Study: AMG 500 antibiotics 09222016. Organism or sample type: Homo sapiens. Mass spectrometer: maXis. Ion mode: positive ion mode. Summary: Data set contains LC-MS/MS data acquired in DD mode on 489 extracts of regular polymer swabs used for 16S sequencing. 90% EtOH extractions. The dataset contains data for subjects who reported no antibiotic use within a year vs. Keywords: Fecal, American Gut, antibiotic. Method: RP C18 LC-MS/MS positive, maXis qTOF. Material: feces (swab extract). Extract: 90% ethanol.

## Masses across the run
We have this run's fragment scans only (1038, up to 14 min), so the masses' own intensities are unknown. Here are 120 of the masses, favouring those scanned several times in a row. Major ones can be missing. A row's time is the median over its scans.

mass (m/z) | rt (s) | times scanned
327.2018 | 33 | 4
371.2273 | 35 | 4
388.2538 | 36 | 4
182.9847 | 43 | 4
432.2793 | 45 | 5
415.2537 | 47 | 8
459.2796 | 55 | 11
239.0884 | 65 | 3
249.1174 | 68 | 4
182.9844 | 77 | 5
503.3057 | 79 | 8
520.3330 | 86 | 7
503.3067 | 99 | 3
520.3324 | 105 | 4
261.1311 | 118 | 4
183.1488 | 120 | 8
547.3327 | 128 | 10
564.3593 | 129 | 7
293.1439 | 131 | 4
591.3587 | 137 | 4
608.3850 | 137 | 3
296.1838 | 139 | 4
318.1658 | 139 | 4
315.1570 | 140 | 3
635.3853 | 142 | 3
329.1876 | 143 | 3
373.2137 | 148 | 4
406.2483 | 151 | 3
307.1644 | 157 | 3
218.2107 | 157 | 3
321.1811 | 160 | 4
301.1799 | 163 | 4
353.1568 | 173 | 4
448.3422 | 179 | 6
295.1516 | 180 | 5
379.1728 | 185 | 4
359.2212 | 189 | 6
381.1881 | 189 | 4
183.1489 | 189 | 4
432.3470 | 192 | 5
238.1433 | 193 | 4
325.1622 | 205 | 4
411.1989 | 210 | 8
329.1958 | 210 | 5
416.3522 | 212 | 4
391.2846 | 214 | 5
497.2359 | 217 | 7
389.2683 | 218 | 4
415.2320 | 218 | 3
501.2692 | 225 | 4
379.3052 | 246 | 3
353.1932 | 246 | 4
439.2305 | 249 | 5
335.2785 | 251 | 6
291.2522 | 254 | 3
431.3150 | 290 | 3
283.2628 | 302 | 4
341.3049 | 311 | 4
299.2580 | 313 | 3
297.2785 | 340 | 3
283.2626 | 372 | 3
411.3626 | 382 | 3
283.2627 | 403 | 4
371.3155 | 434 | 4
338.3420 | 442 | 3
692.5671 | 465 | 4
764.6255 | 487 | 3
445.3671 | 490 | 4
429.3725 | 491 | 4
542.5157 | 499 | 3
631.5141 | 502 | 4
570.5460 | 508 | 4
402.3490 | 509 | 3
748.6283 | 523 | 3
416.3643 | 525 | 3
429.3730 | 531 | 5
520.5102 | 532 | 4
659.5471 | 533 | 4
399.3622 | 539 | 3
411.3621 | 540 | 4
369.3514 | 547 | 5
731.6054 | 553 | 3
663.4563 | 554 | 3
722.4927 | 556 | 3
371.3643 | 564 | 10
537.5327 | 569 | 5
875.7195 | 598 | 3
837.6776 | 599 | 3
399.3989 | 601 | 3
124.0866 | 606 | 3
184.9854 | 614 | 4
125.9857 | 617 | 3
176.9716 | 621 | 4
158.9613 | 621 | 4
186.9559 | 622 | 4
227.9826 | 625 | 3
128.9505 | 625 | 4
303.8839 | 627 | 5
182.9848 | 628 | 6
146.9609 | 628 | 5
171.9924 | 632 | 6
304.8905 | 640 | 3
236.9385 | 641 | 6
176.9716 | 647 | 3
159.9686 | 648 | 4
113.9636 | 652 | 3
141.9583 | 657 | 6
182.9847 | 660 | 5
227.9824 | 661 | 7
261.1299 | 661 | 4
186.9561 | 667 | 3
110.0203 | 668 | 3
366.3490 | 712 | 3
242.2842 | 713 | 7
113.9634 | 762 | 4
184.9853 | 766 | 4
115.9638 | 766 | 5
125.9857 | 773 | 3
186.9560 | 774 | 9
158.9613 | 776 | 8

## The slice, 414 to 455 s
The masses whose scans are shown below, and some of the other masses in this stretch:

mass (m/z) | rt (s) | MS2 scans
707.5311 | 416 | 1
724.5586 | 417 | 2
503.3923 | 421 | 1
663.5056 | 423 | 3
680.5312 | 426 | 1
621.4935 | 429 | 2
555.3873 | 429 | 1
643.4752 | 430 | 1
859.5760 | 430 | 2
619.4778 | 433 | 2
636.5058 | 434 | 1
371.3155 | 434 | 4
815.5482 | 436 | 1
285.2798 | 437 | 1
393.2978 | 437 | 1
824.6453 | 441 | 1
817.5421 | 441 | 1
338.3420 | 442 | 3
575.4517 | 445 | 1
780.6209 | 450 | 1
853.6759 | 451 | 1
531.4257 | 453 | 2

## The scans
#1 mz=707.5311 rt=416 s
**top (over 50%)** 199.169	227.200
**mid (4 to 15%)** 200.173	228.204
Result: Likely CCCCCCCCCCCC(=O)OCCOCCOCCOCCOCCOCCOCCOCCOC(=O)CCCCCCCCC or a close isomer (C38H74O11, [M+H]+). (p = 0.75). Class: Glycerolipids.
Annotated peaks: 227.200 C14H27O2+; 199.169 C12H23O2+

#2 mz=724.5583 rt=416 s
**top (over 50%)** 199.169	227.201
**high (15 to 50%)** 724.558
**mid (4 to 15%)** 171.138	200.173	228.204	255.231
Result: Comes out with scan 1, and the two masses fit one molecule, C38H74O11, as [M+H]+ there and [M+NH4]+ here. Likely CCCCCCCCCCCC(=O)OCCOCCOCCOCCOCCOCCOCCOCCOC(=O)CCCCCCCCC or a close isomer (C38H74O11, [M+NH4]+). (p = 0.72). Class: Glycerolipids.
Annotated peaks: 724.558 C38H78NO11+ (precursor); 255.231 C16H31O2+; 227.201 C14H27O2+; 199.169 C12H23O2+; 171.138 C10H19O2+

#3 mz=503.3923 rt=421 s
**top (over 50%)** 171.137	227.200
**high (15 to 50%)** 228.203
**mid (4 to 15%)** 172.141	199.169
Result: [M+H]+ of C28H54O7; a weak lead is CCCCCCCCCCCC(=O)OCCOCCOCCOCCOC(=O)CCCCCCC or something close to it. (p = 0.67).
Annotated peaks: 227.200 C14H27O2+; 199.169 C12H23O2+; 171.137 C10H19O2+

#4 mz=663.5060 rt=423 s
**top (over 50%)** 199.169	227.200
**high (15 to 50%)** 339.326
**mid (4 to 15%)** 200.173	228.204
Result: Ion formula probably C36H71O10+. This ion alone may not settle the call. (p = 0.78).
Annotated peaks: 339.326 C22H43O2+; 227.200 C14H27O2+; 199.169 C12H23O2+

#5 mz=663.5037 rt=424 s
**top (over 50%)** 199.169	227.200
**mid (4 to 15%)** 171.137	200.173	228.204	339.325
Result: Ion formula C36H71O10+; adduct and structure open. This ion alone may not settle the call. (p = 0.94).
Annotated peaks: 339.325 C22H43O2+; 227.200 C14H27O2+; 199.169 C12H23O2+; 171.137 C10H19O2+

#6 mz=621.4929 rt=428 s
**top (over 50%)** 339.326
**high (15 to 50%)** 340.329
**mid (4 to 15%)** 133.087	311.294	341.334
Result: C34H69O9+; most likely C34H68O9 as [M+H]+. No structure assigned. This scan alone may not settle the call. (p = 0.90).
Annotated peaks: 339.326 C22H43O2+; 311.294 C20H39O2+
Candidates for C34H68O9 [M+H]+, with the chance of each: CCCCCCCCCCCCCCCCCCCC(=O)OCCOCCOCCOCCOCCOCCOCCO (in silico), p=0.15; none of these, p=0.85

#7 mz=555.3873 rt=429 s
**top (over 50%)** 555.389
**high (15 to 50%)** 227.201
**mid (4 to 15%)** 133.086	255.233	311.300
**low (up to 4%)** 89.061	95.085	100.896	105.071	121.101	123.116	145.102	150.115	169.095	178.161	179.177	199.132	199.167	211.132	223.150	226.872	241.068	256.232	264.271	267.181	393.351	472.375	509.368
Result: Ion formula probably C27H51N6O6+. This spectrum alone may not be enough to confirm it. (p = 0.60).
Annotated peaks: 555.389 C27H51N6O6+ (precursor); 472.375 C25H50N3O5+ (C2HN3O lost); 241.068 C7H9N6O4+; 227.201 C14H27O2+; 223.150 C6H19N6O3+; 211.132 C12H19O3+; 199.167 C8H19N6+; 199.132 C11H19O3+; 145.102 C11H13+; 123.116 C9H15+; 121.101 C9H13+; 105.071 C8H9+; 95.085 C7H11+

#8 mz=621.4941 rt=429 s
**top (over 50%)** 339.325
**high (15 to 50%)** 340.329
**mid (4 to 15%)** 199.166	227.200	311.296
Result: C34H69O9+; most likely C34H68O9 as [M+H]+. No structure assigned. This scan alone may not settle the call. (p = 0.90).
Annotated peaks: 339.325 C22H43O2+; 227.200 C14H27O2+
Candidates for C34H68O9 [M+H]+, with the chance of each: CCCCCCCCCCCCCCCCCCCC(=O)OCCOCCOCCOCCOCCOCCOCCO (in silico), p=0.17; none of these, p=0.83

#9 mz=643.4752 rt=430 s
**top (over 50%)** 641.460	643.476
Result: Elutes with scan 6, and the two masses fit one molecule, C34H68O9, as [M+H]+ there and [M+Na]+ here. The ion is then C34H68NaO9+.

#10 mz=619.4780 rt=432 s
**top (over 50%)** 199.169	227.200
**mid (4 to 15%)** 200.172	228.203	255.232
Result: Likely CCCCCCCCCCCC(=O)OCCOCCOCCOCCOCCOCCOC(=O)CCCCCCCCC or a close isomer (C34H66O9, [M+H]+). (p = 0.78).
Annotated peaks: 255.232 C16H31O2+; 227.200 C14H27O2+; 199.169 C12H23O2+

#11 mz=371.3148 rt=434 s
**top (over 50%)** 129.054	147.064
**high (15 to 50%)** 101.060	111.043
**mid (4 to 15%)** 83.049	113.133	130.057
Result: [M+H]+ of C22H42O4; best candidate, uncertain: Di(2-ethylhexyl) adipate, CCCCC(CC)COC(=O)CCCCC(=O)OCC(CC)CCCC. This scan alone may not settle the call. (p = 0.52).
Annotated peaks: 129.054 C6H9O3+; 113.133 C8H17+; 101.060 C5H9O2+; 83.049 C5H7O+
Candidates for C22H42O4 [M+H]+, with the chance of each: Di(2-ethylhexyl) adipate, CCCCC(CC)COC(=O)CCCCC(=O)OCC(CC)CCCC, p=0.52; Dioctyl adipate, CCCCCCCCOC(=O)CCCCC(=O)OCCCCCCCC, p=0.07; dioctan-2-yl hexanedioate, CCCCCCC(C)OC(=O)CCCCC(=O)OC(C)CCCCCC, p=0.03; none of these, p=0.38

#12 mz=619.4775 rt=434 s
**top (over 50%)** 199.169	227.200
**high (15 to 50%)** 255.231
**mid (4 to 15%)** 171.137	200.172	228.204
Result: Ion formula probably C34H67O9+. This ion alone may not settle the call. (p = 0.68).
Annotated peaks: 255.231 C16H31O2+; 227.200 C14H27O2+; 199.169 C12H23O2+; 171.137 C10H19O2+

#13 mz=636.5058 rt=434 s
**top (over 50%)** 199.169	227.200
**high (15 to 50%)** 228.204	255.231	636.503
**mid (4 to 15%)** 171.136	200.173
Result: Appears at about the same time as scan 10, and the two masses fit one molecule, C34H66O9, as [M+H]+ there and [M+NH4]+ here. [M+NH4]+ of C34H66O9; a weak lead is CCCCCCCCCCCC(=O)OCCOCCOCCOCCOCCOCCOC(=O)CCCCCCCCC or something close to it. (p = 0.60).
Annotated peaks: 636.503 C34H70NO9+ (precursor); 255.231 C16H31O2+; 227.200 C14H27O2+; 199.169 C12H23O2+

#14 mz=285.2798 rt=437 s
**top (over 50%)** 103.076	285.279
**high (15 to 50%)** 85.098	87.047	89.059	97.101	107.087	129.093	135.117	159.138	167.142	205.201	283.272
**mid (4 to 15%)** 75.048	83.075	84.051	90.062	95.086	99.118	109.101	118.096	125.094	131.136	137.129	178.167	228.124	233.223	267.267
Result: A weak lead: FA 18:0, C18H36O2, [M+H]+.

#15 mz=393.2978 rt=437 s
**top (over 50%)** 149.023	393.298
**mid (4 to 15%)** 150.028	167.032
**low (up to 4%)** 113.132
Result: Comes out with scan 11, and together they fit one molecule, C22H42O4, as [M+H]+ there and [M+Na]+ here. That would make the ion C22H42NaO4+.

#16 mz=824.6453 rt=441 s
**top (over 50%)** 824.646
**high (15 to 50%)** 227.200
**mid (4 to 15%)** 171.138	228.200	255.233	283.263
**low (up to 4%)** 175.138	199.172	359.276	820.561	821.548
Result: C44H90NO12+; most likely C44H86O12 as [M+NH4]+. No structure assigned. (p = 0.75).
Annotated peaks: 824.646 C44H90NO12+ (precursor); 283.263 C18H35O2+; 255.233 C16H31O2+; 227.200 C14H27O2+; 171.138 C10H19O2+
Candidates for C44H86O12 [M+NH4]+, with the chance of each: CCCCCCCCCCCCCC(=O)OCCOCCOCCOCCOCCOCCOCCOCCOCCOC(=O)CCCCCCCCCCC (in silico), p=0.19; none of these, p=0.81

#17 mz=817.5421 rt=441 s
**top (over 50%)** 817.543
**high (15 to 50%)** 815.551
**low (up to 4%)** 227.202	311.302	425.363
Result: Ion formula probably C42H82KO12+. This ion alone may not settle the call.

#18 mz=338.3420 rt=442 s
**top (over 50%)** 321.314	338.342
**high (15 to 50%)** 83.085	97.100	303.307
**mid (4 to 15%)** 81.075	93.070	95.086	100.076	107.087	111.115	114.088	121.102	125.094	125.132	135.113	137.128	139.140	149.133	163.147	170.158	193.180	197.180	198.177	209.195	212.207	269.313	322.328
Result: Ion formula C22H44NO+; adduct and structure open. This scan alone may not settle the call.

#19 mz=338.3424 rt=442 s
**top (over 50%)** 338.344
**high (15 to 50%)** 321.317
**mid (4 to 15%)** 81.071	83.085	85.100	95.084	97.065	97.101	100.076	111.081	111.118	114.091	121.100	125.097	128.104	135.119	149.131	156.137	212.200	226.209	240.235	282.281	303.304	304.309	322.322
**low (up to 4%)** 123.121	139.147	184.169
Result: Ion formula C22H44NO+; adduct and structure open. This scan alone may not settle the call.

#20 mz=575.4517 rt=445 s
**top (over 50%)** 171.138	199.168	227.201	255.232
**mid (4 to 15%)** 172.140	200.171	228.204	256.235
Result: Ion formula probably C32H63O8+. (p = 0.64).
Annotated peaks: 255.232 C16H31O2+; 227.201 C14H27O2+; 199.168 C12H23O2+; 171.138 C10H19O2+
Candidates for C32H62O8 [M+H]+, with the chance of each: CCCCCCCCCCCCCC(=O)OCCOCCOCCOCCOCCOC(=O)CCCCCCC (in silico), p=0.16; none of these, p=0.84

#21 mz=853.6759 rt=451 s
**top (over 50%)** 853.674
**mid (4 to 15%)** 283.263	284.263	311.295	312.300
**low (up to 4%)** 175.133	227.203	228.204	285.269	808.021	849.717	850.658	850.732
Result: [M+Na]+ of C48H94O10; a weak lead is CCCCCCCCCCCCCCCCCC(=O)OCCOCCOCCOCCOCCOCCOCCOC(=O)CCCCCCCCCCCCCCC or something close to it. This ion alone may not settle the call. (p = 0.70).
Annotated peaks: 853.674 C48H94NaO10+ (precursor); 311.295 C20H39O2+; 283.263 C18H35O2+; 175.133 C9H19O3+

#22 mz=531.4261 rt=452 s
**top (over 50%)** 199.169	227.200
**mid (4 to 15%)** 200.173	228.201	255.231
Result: Ion formula probably C30H59O7+. (p = 0.59).
Annotated peaks: 255.231 C16H31O2+; 227.200 C14H27O2+; 199.169 C12H23O2+
Candidates for C30H58O7 [M+H]+, with the chance of each: CCCCCCCCCCCC(=O)OCCOCCOCCOCCOC(=O)CCCCCCCCC, p=0.48; none of these, p=0.52

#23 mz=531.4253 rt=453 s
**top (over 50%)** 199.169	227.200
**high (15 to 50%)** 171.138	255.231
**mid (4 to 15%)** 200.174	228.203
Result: Ion formula probably C30H59O7+. (p = 0.59).
Annotated peaks: 255.231 C16H31O2+; 227.200 C14H27O2+; 199.169 C12H23O2+; 171.138 C10H19O2+
Candidates for C30H58O7 [M+H]+, with the chance of each: CCCCCCCCCCCC(=O)OCCOCCOCCOCCOC(=O)CCCCCCCCC, p=0.48; none of these, p=0.52

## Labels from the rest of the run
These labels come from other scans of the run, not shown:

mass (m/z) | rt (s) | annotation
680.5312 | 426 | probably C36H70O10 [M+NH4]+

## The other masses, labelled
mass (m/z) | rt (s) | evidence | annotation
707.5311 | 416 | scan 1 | likely CCCCCCCCCCCC(=O)OCCOCCOCCOCCOCCOCCOCCOCCOC(=O)CCCCCCCCC or an isomer, C38H74O11 [M+H]+, usually a lab contaminant
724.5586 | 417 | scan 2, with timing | probably [M+NH4]+ of the molecule that gives 707.5311 (C38H74O11), usually a lab contaminant
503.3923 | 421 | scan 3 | tentatively CCCCCCCCCCCC(=O)OCCOCCOCCOCCOC(=O)CCCCCCC or an isomer, C28H54O7 [M+H]+, usually a lab contaminant
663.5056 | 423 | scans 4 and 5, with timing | probably [M+H]+ of the molecule that gives 680.5312 (C36H70O10)
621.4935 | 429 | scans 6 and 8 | probably C34H68O9 [M+H]+
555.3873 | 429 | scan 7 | tentatively C27H51N6O6+
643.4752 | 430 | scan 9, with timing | probably [M+Na]+ of the molecule that gives 621.4935 (C34H68O9)
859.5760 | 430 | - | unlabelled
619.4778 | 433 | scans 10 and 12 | likely CCCCCCCCCCCC(=O)OCCOCCOCCOCCOCCOCCOC(=O)CCCCCCCCC or an isomer, C34H66O9 [M+H]+, usually a lab contaminant
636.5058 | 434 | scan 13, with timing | probably [M+NH4]+ of the molecule that gives 619.4778 (C34H66O9), usually a lab contaminant
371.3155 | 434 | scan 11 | tentatively Di(2-ethylhexyl) adipate, C22H42O4 [M+H]+, usually a lab contaminant
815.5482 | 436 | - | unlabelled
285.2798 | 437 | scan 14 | tentatively FA 18:0, C18H36O2 [M+H]+
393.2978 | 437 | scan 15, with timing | probably [M+Na]+ of the molecule that gives 371.3155 (tentatively Di(2-ethylhexyl) adipate), usually a lab contaminant
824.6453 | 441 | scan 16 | probably C44H86O12 [M+NH4]+
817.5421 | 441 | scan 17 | tentatively C42H82KO12+
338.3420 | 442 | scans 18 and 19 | probably C22H44NO+
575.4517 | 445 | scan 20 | tentatively C32H63O8+, in a PEG-type series, so probably a contaminant
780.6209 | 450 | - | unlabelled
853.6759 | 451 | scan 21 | tentatively CCCCCCCCCCCCCCCCCC(=O)OCCOCCOCCOCCOCCOCCOCCOC(=O)CCCCCCCCCCCCCCC or an isomer, C48H94O10 [M+Na]+, usually a lab contaminant
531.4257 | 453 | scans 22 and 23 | tentatively C30H59O7+, in a PEG-type series, so probably a contaminant

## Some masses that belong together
- At 416 s, 2 masses probably come from one molecule, likely CCCCCCCCCCCC(=O)OCCOCCOCCOCCOCCOCCOCCOCCOC(=O)CCCCCCCCC or an isomer (C38H74O11), usually a lab contaminant: 707.5311 [M+H]+ and 724.5586 [M+NH4]+.
- At 426 s, 2 masses probably come from one molecule, C36H70O10: 680.5312 [M+NH4]+ and 663.5056 [M+H]+.
- At 429 s, 2 masses probably come from one molecule, C34H68O9: 621.4935 [M+H]+ and 643.4752 [M+Na]+.
- At 433 s, 2 masses probably come from one molecule, likely CCCCCCCCCCCC(=O)OCCOCCOCCOCCOCCOCCOC(=O)CCCCCCCCC or an isomer (C34H66O9), usually a lab contaminant: 619.4778 [M+H]+ and 636.5058 [M+NH4]+.
- At 434 s, 2 masses probably come from one molecule, tentatively Di(2-ethylhexyl) adipate (C22H42O4), usually a lab contaminant: 371.3155 [M+H]+ and 393.2978 [M+Na]+.